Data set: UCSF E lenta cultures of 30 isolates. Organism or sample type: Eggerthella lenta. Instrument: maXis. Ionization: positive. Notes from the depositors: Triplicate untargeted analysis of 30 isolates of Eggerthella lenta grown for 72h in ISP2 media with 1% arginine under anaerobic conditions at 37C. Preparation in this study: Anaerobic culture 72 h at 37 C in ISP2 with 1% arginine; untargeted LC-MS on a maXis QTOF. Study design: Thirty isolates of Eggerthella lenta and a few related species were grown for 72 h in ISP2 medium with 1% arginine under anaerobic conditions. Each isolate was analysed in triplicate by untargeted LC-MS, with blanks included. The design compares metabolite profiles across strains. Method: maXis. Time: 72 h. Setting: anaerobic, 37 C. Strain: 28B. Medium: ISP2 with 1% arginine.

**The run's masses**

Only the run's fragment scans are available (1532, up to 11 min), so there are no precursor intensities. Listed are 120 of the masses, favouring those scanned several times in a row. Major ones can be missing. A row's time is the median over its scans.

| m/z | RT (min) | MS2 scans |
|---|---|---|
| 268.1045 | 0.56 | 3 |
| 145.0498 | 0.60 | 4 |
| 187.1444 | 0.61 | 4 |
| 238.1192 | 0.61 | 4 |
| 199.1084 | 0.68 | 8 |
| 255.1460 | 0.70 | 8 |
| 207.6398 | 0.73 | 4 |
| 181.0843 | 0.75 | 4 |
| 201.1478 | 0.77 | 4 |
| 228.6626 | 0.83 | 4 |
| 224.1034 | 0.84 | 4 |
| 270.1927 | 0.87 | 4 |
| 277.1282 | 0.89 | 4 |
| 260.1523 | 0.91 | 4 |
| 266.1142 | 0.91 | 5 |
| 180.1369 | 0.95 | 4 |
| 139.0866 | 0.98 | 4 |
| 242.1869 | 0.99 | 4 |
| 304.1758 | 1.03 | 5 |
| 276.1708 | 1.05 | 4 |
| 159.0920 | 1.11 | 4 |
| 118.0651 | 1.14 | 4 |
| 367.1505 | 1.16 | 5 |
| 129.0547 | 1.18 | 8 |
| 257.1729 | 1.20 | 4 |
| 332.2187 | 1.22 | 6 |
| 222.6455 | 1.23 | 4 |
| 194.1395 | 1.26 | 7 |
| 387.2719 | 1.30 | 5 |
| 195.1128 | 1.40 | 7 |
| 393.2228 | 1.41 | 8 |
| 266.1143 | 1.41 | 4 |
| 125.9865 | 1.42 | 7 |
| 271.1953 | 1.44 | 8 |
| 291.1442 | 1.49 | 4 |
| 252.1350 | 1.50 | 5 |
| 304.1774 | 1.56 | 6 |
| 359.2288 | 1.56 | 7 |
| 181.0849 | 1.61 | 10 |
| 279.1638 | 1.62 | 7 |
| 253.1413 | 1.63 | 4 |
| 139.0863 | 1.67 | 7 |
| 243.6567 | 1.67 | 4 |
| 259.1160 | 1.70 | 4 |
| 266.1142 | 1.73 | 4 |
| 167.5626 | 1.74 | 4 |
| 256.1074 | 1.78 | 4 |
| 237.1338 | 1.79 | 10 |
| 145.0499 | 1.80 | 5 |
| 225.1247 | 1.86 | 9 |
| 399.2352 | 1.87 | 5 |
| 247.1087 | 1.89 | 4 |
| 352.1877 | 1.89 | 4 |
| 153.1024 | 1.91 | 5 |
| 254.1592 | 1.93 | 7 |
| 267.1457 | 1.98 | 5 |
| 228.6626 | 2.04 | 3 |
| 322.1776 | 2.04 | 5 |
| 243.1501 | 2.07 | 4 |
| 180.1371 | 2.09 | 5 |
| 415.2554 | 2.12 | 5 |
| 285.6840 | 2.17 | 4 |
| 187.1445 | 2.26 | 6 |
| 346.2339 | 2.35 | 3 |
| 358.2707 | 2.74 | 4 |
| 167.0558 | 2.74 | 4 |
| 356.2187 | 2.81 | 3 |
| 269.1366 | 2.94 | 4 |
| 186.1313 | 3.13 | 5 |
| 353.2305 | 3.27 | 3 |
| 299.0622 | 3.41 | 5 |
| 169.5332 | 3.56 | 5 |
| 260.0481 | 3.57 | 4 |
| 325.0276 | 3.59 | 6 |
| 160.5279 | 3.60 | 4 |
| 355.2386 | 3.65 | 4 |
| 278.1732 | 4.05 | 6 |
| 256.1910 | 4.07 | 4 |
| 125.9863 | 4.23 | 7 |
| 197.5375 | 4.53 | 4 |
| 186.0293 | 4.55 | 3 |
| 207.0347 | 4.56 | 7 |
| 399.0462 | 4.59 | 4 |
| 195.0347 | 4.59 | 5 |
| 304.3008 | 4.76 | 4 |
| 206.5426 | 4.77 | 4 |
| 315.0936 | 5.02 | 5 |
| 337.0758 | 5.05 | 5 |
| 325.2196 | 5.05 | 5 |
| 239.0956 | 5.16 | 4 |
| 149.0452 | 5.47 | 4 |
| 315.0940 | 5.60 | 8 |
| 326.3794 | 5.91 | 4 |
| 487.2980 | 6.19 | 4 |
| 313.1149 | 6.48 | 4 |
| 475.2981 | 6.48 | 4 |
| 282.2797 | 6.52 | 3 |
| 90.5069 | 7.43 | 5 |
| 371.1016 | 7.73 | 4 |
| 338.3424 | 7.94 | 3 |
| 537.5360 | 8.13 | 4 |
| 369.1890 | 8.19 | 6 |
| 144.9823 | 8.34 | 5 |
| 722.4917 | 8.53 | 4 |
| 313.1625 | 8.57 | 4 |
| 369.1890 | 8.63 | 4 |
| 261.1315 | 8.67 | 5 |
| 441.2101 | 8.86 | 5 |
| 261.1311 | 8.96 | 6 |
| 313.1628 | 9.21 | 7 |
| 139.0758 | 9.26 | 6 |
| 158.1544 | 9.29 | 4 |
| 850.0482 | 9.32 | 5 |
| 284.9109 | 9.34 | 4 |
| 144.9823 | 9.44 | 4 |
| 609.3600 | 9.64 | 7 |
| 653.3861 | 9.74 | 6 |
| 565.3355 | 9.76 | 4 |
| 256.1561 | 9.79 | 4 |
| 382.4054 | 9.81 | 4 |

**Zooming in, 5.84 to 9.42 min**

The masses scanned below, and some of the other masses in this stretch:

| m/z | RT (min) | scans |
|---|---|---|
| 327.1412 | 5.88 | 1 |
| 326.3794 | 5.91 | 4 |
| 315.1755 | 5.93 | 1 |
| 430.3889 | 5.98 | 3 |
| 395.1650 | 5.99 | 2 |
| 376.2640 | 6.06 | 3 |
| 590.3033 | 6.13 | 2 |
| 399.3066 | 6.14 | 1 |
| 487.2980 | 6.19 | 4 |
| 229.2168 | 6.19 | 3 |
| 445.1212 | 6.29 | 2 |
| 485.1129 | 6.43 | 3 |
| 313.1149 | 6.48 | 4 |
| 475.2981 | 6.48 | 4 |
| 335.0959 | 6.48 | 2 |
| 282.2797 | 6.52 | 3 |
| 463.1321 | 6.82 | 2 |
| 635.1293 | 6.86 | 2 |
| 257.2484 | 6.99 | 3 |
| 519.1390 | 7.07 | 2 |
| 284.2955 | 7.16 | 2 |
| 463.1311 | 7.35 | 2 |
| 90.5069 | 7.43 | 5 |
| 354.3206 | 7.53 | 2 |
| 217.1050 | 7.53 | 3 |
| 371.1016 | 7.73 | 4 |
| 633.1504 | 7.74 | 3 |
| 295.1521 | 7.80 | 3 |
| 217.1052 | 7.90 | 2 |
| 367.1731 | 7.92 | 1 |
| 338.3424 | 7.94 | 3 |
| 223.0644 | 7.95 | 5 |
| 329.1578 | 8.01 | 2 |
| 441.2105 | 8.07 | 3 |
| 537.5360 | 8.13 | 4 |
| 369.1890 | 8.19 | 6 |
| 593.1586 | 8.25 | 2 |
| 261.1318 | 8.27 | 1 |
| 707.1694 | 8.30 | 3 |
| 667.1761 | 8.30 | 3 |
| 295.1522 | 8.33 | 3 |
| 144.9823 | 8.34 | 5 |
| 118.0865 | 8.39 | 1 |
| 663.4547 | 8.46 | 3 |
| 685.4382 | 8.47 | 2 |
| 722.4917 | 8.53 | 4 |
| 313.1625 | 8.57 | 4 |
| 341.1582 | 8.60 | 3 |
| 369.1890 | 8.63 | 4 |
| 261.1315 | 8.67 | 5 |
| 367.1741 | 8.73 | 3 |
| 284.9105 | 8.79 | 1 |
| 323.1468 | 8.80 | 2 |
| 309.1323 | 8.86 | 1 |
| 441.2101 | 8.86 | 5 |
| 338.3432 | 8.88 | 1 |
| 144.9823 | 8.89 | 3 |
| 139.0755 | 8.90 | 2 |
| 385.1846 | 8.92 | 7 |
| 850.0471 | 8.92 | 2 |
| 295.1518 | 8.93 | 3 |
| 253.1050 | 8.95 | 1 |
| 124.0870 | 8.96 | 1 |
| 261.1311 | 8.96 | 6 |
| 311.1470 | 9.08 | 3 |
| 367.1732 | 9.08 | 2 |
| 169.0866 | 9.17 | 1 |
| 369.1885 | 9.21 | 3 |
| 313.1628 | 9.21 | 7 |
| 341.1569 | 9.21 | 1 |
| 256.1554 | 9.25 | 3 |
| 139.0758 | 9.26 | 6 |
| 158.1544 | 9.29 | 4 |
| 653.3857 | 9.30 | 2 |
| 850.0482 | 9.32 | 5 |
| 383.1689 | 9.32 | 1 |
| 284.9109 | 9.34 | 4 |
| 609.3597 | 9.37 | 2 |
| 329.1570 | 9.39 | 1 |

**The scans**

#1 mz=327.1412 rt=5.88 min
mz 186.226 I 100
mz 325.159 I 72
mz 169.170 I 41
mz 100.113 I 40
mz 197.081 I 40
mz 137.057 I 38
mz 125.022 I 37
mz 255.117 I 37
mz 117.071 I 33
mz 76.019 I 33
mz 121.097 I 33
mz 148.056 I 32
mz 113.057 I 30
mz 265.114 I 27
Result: Small ions: 121.097 C4H13N2O2+, 100.113 C6H14N+.

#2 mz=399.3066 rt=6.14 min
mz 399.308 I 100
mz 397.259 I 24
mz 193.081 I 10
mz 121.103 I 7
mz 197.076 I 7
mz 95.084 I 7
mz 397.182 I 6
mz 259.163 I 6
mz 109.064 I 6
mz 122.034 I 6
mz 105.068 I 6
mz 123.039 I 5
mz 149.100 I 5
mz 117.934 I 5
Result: Not annotated.

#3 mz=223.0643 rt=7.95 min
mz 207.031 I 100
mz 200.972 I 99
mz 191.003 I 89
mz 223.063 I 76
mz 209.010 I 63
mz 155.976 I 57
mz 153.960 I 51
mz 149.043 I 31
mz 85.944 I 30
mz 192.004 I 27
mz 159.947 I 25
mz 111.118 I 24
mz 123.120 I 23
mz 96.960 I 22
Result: Not annotated.

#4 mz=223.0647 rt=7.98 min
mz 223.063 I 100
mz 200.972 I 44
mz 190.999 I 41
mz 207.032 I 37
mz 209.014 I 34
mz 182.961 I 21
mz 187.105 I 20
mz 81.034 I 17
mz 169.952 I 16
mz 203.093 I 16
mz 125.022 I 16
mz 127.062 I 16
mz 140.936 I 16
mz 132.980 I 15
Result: No confident match or formula.

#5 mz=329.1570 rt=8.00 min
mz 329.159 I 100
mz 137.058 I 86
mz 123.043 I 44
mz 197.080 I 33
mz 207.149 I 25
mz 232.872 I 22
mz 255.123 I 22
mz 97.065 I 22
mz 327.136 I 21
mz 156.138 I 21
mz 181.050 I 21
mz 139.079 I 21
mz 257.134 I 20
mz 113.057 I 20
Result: Unassigned.

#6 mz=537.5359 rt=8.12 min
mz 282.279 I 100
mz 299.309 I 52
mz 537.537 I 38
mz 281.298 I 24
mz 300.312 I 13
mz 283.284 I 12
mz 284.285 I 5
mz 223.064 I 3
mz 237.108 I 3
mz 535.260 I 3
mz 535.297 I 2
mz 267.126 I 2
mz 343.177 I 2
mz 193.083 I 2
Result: Ion formula C34H69N2O2+; adduct and structure open. A better scan would help confirm this.

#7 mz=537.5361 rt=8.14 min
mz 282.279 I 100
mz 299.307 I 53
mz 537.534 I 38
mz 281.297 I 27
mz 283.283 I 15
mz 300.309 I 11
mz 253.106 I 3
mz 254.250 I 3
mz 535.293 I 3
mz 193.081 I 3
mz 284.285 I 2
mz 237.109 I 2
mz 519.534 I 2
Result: [M+H]+ of C34H68N2O2; a weak lead is N-[2-(hexadecanoylamino)ethyl]hexadecanamide, CCCCCCCCCCCCCCCC(=O)NCCNC(=O)CCCCCCCCCCCCCCC or something close to it. Estimated probability 0.67. Likely class: Fatty Acyls.
Peaks: m/z 281.297 C18H37N2+; m/z 282.279 C18H36NO+; m/z 299.307 C18H39N2O+; m/z 537.534 C34H69N2O2+ (precursor)

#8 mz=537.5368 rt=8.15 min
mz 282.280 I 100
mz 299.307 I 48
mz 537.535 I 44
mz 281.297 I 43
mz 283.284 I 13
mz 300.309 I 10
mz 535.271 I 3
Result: [M+H]+ of C34H68N2O2; a weak lead is N-[2-(hexadecanoylamino)ethyl]hexadecanamide, CCCCCCCCCCCCCCCC(=O)NCCNC(=O)CCCCCCCCCCCCCCC or something close to it. Estimated probability 0.67. Likely class: Fatty Acyls.
Peaks: m/z 281.297 C18H37N2+; m/z 282.280 C18H36NO+; m/z 299.307 C18H39N2O+; m/z 537.535 C34H69N2O2+ (precursor)

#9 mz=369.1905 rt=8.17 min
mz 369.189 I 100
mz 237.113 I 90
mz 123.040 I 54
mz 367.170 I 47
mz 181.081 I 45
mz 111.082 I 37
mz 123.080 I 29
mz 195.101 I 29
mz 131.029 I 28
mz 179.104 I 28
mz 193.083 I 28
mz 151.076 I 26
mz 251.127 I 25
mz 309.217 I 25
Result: Best ion formula, uncertain: C19H29O7+. This spectrum alone may not be enough to confirm it. Much of the strong signal is not assigned to this ion.

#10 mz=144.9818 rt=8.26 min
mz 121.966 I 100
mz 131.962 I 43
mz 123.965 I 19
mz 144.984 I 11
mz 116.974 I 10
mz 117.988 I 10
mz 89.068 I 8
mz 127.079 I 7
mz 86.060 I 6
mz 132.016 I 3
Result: Reads as inorganic or metal-containing ion. Estimated probability 0.80.

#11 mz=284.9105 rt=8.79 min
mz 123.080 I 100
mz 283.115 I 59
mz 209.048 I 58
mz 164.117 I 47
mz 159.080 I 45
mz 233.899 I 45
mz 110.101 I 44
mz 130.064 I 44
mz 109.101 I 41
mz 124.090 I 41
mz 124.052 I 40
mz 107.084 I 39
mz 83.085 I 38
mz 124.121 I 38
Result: Small ions: 83.085 C6H11+.

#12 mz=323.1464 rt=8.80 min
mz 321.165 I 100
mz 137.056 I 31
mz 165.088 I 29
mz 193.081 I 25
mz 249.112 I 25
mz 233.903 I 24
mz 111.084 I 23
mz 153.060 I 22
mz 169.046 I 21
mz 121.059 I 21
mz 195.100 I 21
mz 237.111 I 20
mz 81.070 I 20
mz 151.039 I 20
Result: Small ions: 81.070 C6H9+.

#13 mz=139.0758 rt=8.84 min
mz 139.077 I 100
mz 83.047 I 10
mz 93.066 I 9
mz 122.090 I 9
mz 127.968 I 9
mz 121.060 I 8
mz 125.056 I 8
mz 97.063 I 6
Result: Best ion formula, uncertain: C8H11O2+.

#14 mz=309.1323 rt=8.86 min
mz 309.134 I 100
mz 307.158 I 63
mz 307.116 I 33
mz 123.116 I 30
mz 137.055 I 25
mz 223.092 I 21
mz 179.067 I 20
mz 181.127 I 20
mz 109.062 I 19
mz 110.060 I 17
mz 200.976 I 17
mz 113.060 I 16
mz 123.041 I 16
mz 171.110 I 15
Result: Not annotated.

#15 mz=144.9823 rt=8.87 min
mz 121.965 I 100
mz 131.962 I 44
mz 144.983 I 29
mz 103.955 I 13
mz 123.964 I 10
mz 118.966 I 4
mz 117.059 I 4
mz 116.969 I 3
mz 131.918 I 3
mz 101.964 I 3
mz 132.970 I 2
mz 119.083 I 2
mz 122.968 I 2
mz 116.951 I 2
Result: Reads as inorganic or metal-containing ion. Estimated probability 0.80.

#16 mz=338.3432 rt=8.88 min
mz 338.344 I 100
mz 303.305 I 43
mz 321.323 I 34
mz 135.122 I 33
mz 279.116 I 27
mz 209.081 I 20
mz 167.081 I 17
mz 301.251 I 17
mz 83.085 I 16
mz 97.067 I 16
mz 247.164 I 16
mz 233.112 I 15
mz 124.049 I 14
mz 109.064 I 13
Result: Best ion formula, uncertain: C22H44NO+. Much of the strong signal is not assigned to this ion.

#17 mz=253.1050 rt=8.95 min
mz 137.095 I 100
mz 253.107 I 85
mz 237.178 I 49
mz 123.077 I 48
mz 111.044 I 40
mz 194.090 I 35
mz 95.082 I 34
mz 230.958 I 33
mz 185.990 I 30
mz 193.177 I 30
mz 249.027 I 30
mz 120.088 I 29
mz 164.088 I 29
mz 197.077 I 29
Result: Best ion formula, uncertain: C11H18NaO5+. This spectrum alone may not be enough to confirm it.

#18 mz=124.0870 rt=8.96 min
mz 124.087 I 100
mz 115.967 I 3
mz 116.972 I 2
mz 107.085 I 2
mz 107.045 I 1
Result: Ion formula C6H10N3+; adduct and structure open. A better scan would help confirm this.

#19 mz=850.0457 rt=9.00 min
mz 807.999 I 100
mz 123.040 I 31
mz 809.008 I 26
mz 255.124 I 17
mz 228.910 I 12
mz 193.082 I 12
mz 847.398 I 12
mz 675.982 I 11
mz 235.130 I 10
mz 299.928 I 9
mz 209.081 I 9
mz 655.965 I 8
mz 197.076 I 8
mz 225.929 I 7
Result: Neutral losses: C3H6 to 807.999.

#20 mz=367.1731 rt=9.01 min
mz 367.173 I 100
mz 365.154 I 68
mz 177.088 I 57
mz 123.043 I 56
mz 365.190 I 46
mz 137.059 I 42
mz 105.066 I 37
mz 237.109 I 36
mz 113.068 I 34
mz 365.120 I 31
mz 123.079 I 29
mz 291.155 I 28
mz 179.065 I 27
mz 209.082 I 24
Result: Best ion formula, uncertain: C19H23N6S+. A better scan would help confirm this.

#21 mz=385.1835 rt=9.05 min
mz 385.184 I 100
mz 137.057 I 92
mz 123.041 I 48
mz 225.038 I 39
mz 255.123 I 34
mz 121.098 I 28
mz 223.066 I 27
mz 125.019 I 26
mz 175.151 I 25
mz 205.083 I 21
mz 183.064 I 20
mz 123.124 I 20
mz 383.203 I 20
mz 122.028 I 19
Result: Unassigned.

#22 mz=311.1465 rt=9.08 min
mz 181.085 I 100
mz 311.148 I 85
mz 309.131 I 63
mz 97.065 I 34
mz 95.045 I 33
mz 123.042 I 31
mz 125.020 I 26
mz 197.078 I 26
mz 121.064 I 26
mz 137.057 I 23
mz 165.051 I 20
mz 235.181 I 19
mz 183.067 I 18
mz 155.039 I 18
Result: Best ion formula, uncertain: C14H24NaO6+. A better scan would help confirm this.

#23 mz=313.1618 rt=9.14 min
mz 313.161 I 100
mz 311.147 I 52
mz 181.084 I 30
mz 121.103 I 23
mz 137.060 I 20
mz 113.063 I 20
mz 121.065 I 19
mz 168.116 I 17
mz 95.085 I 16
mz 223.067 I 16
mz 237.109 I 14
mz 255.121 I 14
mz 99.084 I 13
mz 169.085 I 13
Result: Best ion formula, uncertain: C14H26NaO6+. This spectrum alone may not be enough to confirm it.

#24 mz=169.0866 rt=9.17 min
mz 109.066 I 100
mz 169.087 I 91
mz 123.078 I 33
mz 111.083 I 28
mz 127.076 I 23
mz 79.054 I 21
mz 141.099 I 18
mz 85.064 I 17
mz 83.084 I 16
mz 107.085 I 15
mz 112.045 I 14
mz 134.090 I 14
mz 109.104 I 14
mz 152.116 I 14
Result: Ion formula C9H13O3+; adduct and structure open.

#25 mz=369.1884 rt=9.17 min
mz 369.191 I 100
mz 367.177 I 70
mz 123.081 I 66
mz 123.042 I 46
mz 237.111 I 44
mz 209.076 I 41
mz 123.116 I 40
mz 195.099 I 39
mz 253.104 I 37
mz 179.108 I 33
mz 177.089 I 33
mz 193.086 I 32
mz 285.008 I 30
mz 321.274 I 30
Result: Small ions: 123.081 C8H11O+.

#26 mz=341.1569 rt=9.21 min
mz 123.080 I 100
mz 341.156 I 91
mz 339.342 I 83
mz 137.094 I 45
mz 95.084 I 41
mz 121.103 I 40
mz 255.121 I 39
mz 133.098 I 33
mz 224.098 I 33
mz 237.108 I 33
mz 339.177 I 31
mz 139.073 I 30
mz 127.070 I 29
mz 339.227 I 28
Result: Best ion formula, uncertain: C15H26NaO7+. This spectrum alone may not be enough to confirm it.

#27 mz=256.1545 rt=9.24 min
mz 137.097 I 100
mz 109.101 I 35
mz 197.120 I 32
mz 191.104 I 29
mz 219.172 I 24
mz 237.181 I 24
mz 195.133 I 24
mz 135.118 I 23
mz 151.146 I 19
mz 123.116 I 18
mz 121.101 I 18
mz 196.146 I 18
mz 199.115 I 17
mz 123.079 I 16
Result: Best ion formula, uncertain: C13H22NO4+. Much of the strong signal is not assigned to this ion.

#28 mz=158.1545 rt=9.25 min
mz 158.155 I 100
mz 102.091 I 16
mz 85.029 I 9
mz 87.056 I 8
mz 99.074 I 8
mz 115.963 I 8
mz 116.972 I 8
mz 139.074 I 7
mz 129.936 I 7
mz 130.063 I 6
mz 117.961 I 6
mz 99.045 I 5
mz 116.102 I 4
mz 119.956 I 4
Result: Best ion formula, uncertain: C9H20NO+.

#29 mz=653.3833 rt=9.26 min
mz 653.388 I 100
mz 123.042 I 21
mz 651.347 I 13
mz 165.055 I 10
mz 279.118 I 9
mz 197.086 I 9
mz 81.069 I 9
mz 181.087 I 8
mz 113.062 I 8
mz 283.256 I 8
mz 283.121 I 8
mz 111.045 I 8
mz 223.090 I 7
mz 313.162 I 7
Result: Small ions: 111.045 C6H7O2+, 81.069 C6H9+.

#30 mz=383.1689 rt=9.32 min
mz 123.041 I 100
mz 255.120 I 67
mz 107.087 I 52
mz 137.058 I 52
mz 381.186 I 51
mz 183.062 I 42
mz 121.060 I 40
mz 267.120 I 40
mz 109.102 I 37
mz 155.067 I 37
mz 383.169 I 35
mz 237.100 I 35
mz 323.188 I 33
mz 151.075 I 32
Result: Best ion formula, uncertain: C19H27O8+. This spectrum alone may not be enough to confirm it. Much of the strong signal is not assigned to this ion.

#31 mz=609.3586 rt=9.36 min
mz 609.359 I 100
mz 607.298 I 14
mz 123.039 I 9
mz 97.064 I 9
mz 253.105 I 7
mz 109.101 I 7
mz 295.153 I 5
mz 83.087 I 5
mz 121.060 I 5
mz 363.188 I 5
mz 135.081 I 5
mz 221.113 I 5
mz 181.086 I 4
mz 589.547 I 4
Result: Small ions: 135.081 C9H11O+, 109.101 C8H13+.

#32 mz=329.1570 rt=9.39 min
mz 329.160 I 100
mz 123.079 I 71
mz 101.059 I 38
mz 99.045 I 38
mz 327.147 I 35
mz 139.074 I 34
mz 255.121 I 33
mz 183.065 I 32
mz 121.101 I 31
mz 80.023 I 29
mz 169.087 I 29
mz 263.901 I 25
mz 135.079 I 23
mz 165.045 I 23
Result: Small ions: 121.101 C9H13+, 99.045 C5H7O2+.

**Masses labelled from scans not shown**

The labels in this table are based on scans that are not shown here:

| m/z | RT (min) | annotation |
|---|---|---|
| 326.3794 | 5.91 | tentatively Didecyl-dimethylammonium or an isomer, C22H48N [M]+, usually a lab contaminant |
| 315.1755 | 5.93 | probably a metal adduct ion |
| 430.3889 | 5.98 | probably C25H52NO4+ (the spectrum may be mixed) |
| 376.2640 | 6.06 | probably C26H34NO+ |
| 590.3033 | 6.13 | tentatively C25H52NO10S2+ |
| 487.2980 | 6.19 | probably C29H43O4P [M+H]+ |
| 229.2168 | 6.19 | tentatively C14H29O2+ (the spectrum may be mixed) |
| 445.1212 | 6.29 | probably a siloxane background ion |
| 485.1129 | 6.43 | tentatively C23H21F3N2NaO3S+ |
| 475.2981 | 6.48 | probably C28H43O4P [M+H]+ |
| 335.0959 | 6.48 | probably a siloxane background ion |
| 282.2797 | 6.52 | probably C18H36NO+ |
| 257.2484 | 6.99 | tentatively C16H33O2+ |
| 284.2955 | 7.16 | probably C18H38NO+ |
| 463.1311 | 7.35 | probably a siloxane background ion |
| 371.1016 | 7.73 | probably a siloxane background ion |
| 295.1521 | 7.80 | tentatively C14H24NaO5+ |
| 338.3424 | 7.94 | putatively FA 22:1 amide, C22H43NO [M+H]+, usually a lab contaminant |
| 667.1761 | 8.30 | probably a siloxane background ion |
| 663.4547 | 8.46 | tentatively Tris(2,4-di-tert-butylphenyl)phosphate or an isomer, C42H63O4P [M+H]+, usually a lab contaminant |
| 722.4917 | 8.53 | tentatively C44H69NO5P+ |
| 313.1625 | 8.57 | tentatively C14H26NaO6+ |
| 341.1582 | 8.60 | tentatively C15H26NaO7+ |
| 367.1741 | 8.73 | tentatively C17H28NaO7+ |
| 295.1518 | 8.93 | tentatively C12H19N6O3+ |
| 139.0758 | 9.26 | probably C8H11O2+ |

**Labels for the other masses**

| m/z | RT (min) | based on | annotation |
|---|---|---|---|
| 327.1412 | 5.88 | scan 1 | unlabelled |
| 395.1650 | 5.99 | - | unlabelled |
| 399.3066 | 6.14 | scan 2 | unlabelled |
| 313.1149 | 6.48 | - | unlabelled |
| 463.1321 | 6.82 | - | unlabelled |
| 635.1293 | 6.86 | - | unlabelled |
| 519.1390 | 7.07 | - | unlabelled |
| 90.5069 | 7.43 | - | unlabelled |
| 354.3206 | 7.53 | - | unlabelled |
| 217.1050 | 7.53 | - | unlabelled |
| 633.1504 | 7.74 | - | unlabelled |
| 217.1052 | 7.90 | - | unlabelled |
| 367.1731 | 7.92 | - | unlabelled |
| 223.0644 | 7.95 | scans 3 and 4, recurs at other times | unlabelled (perhaps background, or a peak's tail) |
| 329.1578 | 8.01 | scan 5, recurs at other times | unlabelled (perhaps background, or a peak's tail) |
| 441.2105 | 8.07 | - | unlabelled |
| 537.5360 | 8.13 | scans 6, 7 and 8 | tentatively N-[2-(hexadecanoylamino)ethyl]hexadecanamide or an isomer, C34H68N2O2 [M+H]+, usually a lab contaminant |
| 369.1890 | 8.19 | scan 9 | tentatively C19H29O7+ (the spectrum may be mixed) |
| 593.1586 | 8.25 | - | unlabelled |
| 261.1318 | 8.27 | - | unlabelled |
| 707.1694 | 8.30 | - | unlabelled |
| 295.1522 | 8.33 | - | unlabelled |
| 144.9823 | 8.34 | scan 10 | probably an inorganic or metal-containing ion |
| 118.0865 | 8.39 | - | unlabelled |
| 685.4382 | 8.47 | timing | probably [M+Na]+ of the molecule that gives 663.4547 (tentatively Tris(2,4-di-tert-butylphenyl)phosphate or an isomer), usually a lab contaminant |
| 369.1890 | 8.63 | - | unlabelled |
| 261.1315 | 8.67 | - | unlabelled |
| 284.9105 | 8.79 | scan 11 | unlabelled |
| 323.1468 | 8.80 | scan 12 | unlabelled |
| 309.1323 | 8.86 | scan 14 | unlabelled |
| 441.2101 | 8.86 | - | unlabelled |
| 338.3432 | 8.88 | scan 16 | tentatively C22H44NO+ (the spectrum may be mixed) |
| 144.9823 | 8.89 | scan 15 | probably an inorganic or metal-containing ion |
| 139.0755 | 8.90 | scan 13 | tentatively C8H11O2+ |
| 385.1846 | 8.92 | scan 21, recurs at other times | unlabelled (perhaps background, or a peak's tail) |
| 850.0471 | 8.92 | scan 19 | unlabelled |
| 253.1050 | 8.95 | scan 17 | tentatively C11H18NaO5+ |
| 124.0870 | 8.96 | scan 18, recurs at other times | probably C6H10N3+ (perhaps background, or a peak's tail) |
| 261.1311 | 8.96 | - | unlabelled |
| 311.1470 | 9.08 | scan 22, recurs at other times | tentatively C14H24NaO6+ (perhaps background, or a peak's tail) |
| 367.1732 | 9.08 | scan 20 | tentatively C19H23N6S+ |
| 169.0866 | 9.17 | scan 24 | probably C9H13O3+ |
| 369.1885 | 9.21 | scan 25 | unlabelled |
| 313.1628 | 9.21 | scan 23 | tentatively C14H26NaO6+ |
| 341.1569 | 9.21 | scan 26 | tentatively C15H26NaO7+ |
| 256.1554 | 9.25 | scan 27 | tentatively C13H22NO4+ (the spectrum may be mixed) |
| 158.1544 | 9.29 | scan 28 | tentatively C9H20NO+ |
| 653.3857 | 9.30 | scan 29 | unlabelled |
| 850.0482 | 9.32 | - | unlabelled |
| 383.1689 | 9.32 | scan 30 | tentatively C19H27O8+ (the spectrum may be mixed) |
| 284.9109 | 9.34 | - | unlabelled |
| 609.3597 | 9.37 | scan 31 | unlabelled |
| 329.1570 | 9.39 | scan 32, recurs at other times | unlabelled (perhaps background, or a peak's tail) |

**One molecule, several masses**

- At 8.46 min, 2 masses probably come from one molecule, tentatively Tris(2,4-di-tert-butylphenyl)phosphate or an isomer (C42H63O4P), usually a lab contaminant: 663.4547 [M+H]+ and 685.4382 [M+Na]+.